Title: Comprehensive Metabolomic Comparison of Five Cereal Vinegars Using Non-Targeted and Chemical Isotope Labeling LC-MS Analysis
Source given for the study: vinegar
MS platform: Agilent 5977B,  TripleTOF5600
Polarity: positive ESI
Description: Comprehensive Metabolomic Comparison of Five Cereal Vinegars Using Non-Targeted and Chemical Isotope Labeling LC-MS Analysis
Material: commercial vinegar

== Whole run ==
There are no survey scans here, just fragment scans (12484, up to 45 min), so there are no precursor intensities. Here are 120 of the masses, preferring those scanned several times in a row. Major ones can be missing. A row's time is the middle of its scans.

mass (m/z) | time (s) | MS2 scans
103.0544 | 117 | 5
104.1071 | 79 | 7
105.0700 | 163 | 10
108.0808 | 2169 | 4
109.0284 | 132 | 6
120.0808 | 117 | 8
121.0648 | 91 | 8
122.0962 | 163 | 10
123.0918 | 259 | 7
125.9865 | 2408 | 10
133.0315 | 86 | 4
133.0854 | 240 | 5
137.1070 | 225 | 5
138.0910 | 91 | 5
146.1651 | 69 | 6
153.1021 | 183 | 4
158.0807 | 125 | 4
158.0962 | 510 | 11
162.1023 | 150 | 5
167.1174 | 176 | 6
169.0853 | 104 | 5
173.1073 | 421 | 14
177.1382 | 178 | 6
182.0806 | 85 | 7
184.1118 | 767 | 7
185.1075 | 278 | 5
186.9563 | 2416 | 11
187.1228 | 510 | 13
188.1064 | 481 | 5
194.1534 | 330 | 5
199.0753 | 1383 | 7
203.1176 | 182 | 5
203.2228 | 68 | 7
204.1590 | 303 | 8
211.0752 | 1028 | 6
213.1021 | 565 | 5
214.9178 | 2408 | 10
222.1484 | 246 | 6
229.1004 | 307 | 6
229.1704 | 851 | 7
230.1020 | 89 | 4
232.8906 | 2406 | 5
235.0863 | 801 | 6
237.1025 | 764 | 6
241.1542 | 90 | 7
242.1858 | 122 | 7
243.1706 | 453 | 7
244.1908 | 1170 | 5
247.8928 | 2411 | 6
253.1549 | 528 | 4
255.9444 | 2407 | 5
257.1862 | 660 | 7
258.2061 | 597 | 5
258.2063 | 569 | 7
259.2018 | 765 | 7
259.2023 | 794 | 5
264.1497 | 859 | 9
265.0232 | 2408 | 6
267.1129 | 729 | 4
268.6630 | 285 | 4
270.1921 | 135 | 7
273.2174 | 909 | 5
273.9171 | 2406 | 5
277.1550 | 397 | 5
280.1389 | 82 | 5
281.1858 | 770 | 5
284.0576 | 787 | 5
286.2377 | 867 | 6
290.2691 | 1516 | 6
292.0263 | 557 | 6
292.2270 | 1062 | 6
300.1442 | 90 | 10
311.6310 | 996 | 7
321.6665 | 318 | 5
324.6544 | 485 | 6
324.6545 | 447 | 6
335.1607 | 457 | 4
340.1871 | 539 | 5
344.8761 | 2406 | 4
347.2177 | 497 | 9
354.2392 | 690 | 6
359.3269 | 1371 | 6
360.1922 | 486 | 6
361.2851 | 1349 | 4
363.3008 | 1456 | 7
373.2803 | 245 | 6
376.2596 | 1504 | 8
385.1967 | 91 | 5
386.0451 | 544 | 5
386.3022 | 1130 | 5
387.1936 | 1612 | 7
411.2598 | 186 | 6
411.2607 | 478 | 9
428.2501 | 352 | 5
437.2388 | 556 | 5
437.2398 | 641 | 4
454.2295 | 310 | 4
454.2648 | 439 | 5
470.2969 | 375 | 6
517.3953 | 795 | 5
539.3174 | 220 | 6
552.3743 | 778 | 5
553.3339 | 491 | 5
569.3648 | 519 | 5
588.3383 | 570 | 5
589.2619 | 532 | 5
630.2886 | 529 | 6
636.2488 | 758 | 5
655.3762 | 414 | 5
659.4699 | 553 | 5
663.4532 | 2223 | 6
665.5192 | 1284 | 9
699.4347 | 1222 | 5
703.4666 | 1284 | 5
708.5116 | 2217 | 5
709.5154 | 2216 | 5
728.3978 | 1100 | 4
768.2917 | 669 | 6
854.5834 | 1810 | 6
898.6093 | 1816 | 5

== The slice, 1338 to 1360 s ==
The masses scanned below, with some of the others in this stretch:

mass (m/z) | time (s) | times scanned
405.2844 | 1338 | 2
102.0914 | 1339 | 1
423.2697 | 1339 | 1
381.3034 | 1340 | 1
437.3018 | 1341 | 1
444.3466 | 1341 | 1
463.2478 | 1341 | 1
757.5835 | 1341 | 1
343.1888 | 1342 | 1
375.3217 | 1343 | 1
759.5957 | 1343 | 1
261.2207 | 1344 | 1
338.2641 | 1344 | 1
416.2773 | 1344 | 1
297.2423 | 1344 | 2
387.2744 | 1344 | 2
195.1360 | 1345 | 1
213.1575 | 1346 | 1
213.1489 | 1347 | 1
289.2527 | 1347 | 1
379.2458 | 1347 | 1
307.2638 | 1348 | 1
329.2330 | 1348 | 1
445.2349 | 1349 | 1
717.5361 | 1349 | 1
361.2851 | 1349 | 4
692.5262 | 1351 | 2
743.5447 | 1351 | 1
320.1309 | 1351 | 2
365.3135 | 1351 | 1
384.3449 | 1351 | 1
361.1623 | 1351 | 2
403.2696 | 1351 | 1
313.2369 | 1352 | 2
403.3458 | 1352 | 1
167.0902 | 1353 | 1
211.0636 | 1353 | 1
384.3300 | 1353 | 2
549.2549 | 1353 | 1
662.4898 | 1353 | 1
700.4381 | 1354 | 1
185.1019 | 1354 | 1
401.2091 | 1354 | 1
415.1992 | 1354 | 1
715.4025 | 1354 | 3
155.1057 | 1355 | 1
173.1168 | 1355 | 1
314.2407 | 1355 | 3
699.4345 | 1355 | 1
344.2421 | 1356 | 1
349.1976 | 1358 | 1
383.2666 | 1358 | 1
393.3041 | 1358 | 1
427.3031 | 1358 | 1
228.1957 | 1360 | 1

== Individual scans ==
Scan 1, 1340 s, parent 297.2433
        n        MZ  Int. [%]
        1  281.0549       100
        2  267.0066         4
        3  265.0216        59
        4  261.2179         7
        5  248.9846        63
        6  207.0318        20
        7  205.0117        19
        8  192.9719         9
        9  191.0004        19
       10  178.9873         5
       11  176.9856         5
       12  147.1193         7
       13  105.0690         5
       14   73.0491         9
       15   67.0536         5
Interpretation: Reads as siloxane background ion. Estimated probability 0.95.

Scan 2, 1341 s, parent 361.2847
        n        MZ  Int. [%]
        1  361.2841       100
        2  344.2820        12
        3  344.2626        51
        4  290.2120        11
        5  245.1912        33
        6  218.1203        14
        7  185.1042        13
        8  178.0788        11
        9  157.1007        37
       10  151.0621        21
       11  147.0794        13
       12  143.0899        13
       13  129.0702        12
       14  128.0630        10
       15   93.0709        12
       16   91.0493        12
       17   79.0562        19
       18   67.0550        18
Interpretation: Tentative composition C22H37N2O2+. A better scan would help confirm this. Estimated probability 0.90.
Peak assignments:
361.2841: precursor
344.2820: C22H36N2O+•
290.2120: C18H28NO2+ loss of C4H9N
245.1912: C17H25O+
178.0788: C14H10+•
157.1007: C12H13+
151.0621: C8H9NO2+•
147.0794: C10H11O+
129.0702: C10H9+
128.0630: C10H8+•
93.0709: C7H9+
91.0493: C2H7N2O2+
67.0550: C5H7+

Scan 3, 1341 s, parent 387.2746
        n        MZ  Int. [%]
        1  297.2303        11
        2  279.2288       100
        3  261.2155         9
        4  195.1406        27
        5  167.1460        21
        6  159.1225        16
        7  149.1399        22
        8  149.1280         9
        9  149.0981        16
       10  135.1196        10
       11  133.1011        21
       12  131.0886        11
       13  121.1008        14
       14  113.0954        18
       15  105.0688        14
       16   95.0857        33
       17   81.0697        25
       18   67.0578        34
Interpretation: By mass alone: 149.1399 C5H17N4O+, 149.1280 C6H17N2O2+, 133.1011 C10H13+, 121.1008 C9H13+, 95.0857 C7H11+, 81.0697 C6H9+. No confident formula. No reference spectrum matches.

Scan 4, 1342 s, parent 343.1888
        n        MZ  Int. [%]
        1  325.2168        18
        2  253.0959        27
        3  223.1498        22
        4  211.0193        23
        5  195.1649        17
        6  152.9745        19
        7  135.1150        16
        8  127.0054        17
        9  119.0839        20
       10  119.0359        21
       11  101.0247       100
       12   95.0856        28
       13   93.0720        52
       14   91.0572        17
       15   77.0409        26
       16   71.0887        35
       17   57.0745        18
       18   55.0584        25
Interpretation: By mass alone: 95.0856 C7H11+. No confident formula. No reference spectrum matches.

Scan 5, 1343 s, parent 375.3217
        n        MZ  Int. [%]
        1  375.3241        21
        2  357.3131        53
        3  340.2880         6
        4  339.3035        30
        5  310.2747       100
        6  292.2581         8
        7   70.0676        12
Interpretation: C20H43N2O4+; most likely C20H42N2O4 as [M+H]+. No structure assigned. Estimated probability 0.79.
Peak assignments:
375.3241: precursor
357.3131: C20H41N2O3+ loss of H2O
310.2747: C19H36NO2+

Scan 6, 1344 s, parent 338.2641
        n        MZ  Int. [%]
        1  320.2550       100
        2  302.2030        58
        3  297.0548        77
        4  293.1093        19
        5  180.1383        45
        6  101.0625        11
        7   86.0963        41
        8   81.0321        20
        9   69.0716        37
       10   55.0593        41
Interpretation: Neutral losses: H2O to 320.2550. By mass alone: 86.0963 C5H12N+. Commonly read as 86.0963 (leucine or isoleucine immonium), though other structures fit. No confident formula. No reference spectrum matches.

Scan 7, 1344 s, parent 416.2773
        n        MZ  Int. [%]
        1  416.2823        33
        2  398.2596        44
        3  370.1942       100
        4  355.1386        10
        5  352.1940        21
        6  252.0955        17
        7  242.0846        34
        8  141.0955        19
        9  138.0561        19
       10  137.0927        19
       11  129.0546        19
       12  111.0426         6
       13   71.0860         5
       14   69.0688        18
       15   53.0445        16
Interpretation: By mass alone: 138.0561 C7H8NO2+, 69.0688 C5H9+. No confident formula. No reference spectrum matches.

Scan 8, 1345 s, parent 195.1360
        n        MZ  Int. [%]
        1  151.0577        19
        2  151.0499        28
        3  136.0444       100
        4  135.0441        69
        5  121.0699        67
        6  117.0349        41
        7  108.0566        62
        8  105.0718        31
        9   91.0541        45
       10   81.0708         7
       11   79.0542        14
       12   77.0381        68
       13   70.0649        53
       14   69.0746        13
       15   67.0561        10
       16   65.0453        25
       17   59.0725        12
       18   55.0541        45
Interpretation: By mass alone: 91.0541 C7H7+, 79.0542 C6H7+, 77.0381 C6H5+, 55.0541 C4H7+. Commonly read as 91.0541 (benzyl or tropylium), though other structures fit. No confident formula. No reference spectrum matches.

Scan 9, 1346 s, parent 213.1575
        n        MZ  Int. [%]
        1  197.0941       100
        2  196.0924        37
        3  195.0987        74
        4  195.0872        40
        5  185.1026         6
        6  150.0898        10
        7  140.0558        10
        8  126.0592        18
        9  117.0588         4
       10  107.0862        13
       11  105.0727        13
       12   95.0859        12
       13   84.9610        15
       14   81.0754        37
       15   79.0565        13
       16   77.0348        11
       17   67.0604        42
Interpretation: No confident formula. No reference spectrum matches.

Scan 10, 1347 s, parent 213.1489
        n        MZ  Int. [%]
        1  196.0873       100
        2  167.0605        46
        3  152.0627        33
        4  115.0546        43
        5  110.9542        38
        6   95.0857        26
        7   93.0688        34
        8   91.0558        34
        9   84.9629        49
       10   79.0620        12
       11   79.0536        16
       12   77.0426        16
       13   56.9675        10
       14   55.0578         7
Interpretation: By mass alone: 95.0857 C7H11+. No confident formula. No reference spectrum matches.

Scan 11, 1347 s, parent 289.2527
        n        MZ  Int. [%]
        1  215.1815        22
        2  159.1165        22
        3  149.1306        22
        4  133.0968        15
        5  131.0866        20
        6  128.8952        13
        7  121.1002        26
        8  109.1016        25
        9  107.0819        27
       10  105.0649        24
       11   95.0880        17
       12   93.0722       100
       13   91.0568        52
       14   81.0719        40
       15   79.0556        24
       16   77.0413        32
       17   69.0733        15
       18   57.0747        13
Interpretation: Ion formula C20H33O+; adduct and structure open. Some main peaks are unassigned, so the spectrum may be mixed.

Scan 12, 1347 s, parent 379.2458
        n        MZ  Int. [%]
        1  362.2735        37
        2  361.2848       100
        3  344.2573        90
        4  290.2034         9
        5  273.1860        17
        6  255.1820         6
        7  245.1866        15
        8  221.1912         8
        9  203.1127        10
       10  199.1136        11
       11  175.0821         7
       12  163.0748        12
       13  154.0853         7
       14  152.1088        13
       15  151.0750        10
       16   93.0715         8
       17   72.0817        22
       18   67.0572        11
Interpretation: Tentative composition C20H36NaO5+. This spectrum alone may not be enough to confirm it.

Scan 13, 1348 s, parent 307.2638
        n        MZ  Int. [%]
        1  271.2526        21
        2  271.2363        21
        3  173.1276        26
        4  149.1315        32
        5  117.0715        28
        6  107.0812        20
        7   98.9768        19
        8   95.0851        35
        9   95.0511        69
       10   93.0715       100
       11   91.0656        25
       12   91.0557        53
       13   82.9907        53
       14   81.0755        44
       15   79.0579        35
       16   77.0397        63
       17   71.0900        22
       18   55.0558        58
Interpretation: Tentative composition C20H35O2+. This ion alone may not settle the call. Some main peaks are unassigned, so the spectrum may be mixed.

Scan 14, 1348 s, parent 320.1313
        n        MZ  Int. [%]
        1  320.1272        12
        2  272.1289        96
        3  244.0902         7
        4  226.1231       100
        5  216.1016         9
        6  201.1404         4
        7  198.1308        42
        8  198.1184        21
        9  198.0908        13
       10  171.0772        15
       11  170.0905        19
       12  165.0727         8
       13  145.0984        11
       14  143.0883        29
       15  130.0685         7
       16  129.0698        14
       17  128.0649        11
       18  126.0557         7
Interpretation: Neutral losses: CH4S to 272.1289. Tentative formulas, best first: C17H22NO3S+, score 0.56. If right, neutral C17H21NO3S, [M+H]+. Assuming C17H22NO3S+: peaks explained: 272.1289 C16H18NO3+, 226.1231 C15H16NO+, 216.1016 C13H14NO2+, 198.0908 C13H12NO+, 165.0727 C10H13S+, 143.0883 C8H15S+, 130.0685 C6H12NS+, 129.0698 C10H9+, 126.0557 C6H8NO2+. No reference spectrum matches.

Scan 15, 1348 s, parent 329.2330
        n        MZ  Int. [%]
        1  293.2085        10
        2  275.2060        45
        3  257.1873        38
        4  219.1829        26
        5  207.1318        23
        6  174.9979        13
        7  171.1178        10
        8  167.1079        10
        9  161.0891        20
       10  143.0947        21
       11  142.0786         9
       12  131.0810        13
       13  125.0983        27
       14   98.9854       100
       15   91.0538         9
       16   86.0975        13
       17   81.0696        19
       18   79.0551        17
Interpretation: By mass alone: 171.1178 C13H15+, 167.1079 C10H15O2+, 91.0538 C7H7+, 86.0975 C5H12N+, 81.0696 C6H9+, 79.0551 C6H7+. No confident formula. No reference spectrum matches.

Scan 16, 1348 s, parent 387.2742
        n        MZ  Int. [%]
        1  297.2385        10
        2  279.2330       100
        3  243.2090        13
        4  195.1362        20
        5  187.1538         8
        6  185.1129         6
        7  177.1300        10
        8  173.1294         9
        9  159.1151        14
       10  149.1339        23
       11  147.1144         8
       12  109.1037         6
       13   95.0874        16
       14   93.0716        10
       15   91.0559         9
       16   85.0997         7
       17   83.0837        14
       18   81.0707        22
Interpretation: By mass alone: 81.0707 C6H9+. No confident formula. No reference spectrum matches.

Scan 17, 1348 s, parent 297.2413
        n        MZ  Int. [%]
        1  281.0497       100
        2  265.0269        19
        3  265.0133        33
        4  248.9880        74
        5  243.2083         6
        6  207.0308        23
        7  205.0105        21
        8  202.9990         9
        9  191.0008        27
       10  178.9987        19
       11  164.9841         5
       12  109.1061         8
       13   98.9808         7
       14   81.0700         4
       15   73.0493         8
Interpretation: Reads as siloxane background ion. Estimated probability 0.95.

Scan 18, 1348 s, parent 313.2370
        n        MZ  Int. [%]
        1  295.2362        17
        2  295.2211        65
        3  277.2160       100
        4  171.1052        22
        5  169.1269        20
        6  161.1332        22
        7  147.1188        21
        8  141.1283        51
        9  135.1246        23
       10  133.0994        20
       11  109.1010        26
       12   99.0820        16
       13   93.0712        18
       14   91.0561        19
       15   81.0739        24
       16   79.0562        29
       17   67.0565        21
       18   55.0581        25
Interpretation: C18H33O4+; most likely C18H32O4 as [M+H]+. No structure assigned. Some main peaks are unassigned, so the spectrum may be mixed.

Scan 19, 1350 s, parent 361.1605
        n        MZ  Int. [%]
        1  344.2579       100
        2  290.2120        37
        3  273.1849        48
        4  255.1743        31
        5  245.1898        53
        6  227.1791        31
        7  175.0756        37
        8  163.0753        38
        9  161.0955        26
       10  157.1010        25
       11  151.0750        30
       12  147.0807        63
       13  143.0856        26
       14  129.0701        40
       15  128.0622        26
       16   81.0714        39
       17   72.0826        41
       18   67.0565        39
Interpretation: By mass alone: 157.1010 C12H13+, 143.0856 C11H11+, 129.0701 C10H9+. No confident formula. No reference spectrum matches.

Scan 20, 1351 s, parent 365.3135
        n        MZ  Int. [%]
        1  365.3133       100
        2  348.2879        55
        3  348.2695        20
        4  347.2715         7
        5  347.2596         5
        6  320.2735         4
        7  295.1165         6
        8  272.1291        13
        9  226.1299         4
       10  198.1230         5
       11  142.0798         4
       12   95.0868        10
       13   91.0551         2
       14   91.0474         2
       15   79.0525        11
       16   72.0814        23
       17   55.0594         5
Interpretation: Neutral losses: NH3 to 348.2879. By mass alone: 95.0868 C7H11+, 72.0814 C4H10N+. No confident formula. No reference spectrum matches.

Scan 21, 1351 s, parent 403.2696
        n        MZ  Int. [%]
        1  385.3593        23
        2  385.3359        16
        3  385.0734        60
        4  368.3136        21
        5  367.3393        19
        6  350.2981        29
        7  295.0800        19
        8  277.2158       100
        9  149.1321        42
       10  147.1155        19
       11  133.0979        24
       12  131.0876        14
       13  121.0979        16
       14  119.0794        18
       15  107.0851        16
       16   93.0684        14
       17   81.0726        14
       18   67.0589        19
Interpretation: By mass alone: 149.1321 C11H17+, 107.0851 C8H11+. No confident formula. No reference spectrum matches.

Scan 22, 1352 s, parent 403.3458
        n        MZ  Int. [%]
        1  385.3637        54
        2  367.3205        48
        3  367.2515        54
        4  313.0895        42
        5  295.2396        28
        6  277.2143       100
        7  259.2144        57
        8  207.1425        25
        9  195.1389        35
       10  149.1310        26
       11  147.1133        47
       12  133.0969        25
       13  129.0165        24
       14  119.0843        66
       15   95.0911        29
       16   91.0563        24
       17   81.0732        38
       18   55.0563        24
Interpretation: By mass alone: 133.0969 C5H13N2O2+. No confident formula. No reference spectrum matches.

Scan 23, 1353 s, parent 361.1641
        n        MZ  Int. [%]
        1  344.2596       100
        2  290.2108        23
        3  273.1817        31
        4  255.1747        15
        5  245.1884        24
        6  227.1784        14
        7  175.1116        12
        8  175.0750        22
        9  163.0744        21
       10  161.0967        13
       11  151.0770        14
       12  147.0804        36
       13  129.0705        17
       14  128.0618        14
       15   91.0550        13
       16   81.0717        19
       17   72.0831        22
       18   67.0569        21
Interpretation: C20H25O6+; most likely C20H24O6 as [M+H]+. No structure assigned. Estimated probability 0.75.
Peak assignments:
255.1747: C18H23O+
245.1884: C17H25O+
227.1784: C17H23+
175.1116: C12H15O+
175.0750: C11H11O2+
163.0744: C10H11O2+
161.0967: C11H13O+
147.0804: C10H11O+
129.0705: C10H9+
128.0618: C10H8+•
91.0550: C7H7+

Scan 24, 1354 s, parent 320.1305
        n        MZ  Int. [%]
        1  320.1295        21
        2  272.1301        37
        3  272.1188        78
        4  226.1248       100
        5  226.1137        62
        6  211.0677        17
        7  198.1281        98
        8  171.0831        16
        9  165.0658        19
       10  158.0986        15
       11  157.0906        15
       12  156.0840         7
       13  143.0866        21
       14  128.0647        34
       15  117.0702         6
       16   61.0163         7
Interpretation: By mass alone: 143.0866 C11H11+, 117.0702 C9H9+. No confident formula. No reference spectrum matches.

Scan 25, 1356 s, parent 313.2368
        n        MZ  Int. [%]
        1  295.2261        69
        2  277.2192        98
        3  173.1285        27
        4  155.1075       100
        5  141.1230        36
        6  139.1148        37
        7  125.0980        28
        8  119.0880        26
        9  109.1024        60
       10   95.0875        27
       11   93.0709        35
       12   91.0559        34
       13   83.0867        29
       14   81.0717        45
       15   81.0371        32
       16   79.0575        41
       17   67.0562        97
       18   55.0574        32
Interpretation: Ion formula C18H33O4+; adduct and structure open. Some main peaks are unassigned, so the spectrum may be mixed.

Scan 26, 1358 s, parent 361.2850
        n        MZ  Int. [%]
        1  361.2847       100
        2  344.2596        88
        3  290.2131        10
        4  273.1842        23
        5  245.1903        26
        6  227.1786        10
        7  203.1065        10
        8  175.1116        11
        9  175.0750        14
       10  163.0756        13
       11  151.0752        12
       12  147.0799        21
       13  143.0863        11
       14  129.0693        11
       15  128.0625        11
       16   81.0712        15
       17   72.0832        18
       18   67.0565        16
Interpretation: Ion formula C22H37N2O2+; adduct and structure open. Estimated probability 0.96.
Peak assignments:
361.2847: precursor
344.2596: C22H34NO2+ loss of NH3
290.2131: C18H28NO2+ loss of C4H9N
273.1842: C18H25O2+ loss of C4H12N2
245.1903: C17H25O+
227.1786: C17H23+
203.1065: C13H15O2+
175.1116: C12H15O+
175.0750: C11H11O2+
163.0756: C10H11O2+
151.0752: C9H11O2+
147.0799: C10H11O+
143.0863: C11H11+
129.0693: C10H9+
128.0625: C10H8+•

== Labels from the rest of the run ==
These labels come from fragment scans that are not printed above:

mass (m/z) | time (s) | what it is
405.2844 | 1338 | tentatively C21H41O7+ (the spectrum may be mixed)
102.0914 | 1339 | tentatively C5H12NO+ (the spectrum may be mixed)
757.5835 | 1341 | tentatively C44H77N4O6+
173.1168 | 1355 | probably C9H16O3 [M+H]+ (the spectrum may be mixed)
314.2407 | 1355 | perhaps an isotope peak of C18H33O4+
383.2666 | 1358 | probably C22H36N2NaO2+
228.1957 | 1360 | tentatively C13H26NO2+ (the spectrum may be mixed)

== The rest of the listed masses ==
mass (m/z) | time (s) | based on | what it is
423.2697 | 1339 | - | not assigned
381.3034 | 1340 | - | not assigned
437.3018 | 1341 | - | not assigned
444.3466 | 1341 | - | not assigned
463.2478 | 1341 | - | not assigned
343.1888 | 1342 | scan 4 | not assigned
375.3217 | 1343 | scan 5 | probably C20H42N2O4 [M+H]+
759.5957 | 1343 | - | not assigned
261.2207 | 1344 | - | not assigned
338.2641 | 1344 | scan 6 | not assigned
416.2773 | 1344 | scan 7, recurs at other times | not assigned (perhaps background, or a peak's tail)
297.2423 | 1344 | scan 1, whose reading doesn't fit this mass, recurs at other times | not assigned (perhaps background, or a peak's tail)
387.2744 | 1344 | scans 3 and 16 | not assigned
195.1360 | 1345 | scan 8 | not assigned
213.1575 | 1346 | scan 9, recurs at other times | not assigned (perhaps background, or a peak's tail)
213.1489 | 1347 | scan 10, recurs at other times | not assigned (perhaps background, or a peak's tail)
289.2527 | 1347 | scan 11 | probably C20H33O+ (the spectrum may be mixed)
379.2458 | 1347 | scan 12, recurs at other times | tentatively C20H36NaO5+ (perhaps background, or a peak's tail)
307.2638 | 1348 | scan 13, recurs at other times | tentatively C20H35O2+ (the spectrum may be mixed) (perhaps background, or a peak's tail)
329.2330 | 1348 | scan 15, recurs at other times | not assigned (perhaps background, or a peak's tail)
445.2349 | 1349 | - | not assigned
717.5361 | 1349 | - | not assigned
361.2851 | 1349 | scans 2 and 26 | tentatively C22H37N2O2+
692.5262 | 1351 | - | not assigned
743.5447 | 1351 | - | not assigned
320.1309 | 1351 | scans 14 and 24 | not assigned
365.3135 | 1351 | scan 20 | not assigned
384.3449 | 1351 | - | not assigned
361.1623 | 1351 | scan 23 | probably C20H24O6 [M+H]+
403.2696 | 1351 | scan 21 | not assigned
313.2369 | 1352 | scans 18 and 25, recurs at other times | probably C18H32O4 [M+H]+ (the spectrum may be mixed) (perhaps background, or a peak's tail)
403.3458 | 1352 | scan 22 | not assigned
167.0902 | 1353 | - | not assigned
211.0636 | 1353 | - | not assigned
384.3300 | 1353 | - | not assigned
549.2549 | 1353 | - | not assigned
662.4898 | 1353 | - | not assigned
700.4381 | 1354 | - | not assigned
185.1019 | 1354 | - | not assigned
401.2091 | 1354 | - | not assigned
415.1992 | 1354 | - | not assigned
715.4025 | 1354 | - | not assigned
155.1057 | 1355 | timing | probably [M+H-H2O]+ of the molecule that gives 173.1168 (C9H16O3)
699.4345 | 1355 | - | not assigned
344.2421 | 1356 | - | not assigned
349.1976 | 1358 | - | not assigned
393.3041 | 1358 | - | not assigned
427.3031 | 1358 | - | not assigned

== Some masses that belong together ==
- At 1355 s, 2 masses probably come from one molecule, C9H16O3: 173.1168 [M+H]+ and 155.1057 [M+H-H2O]+.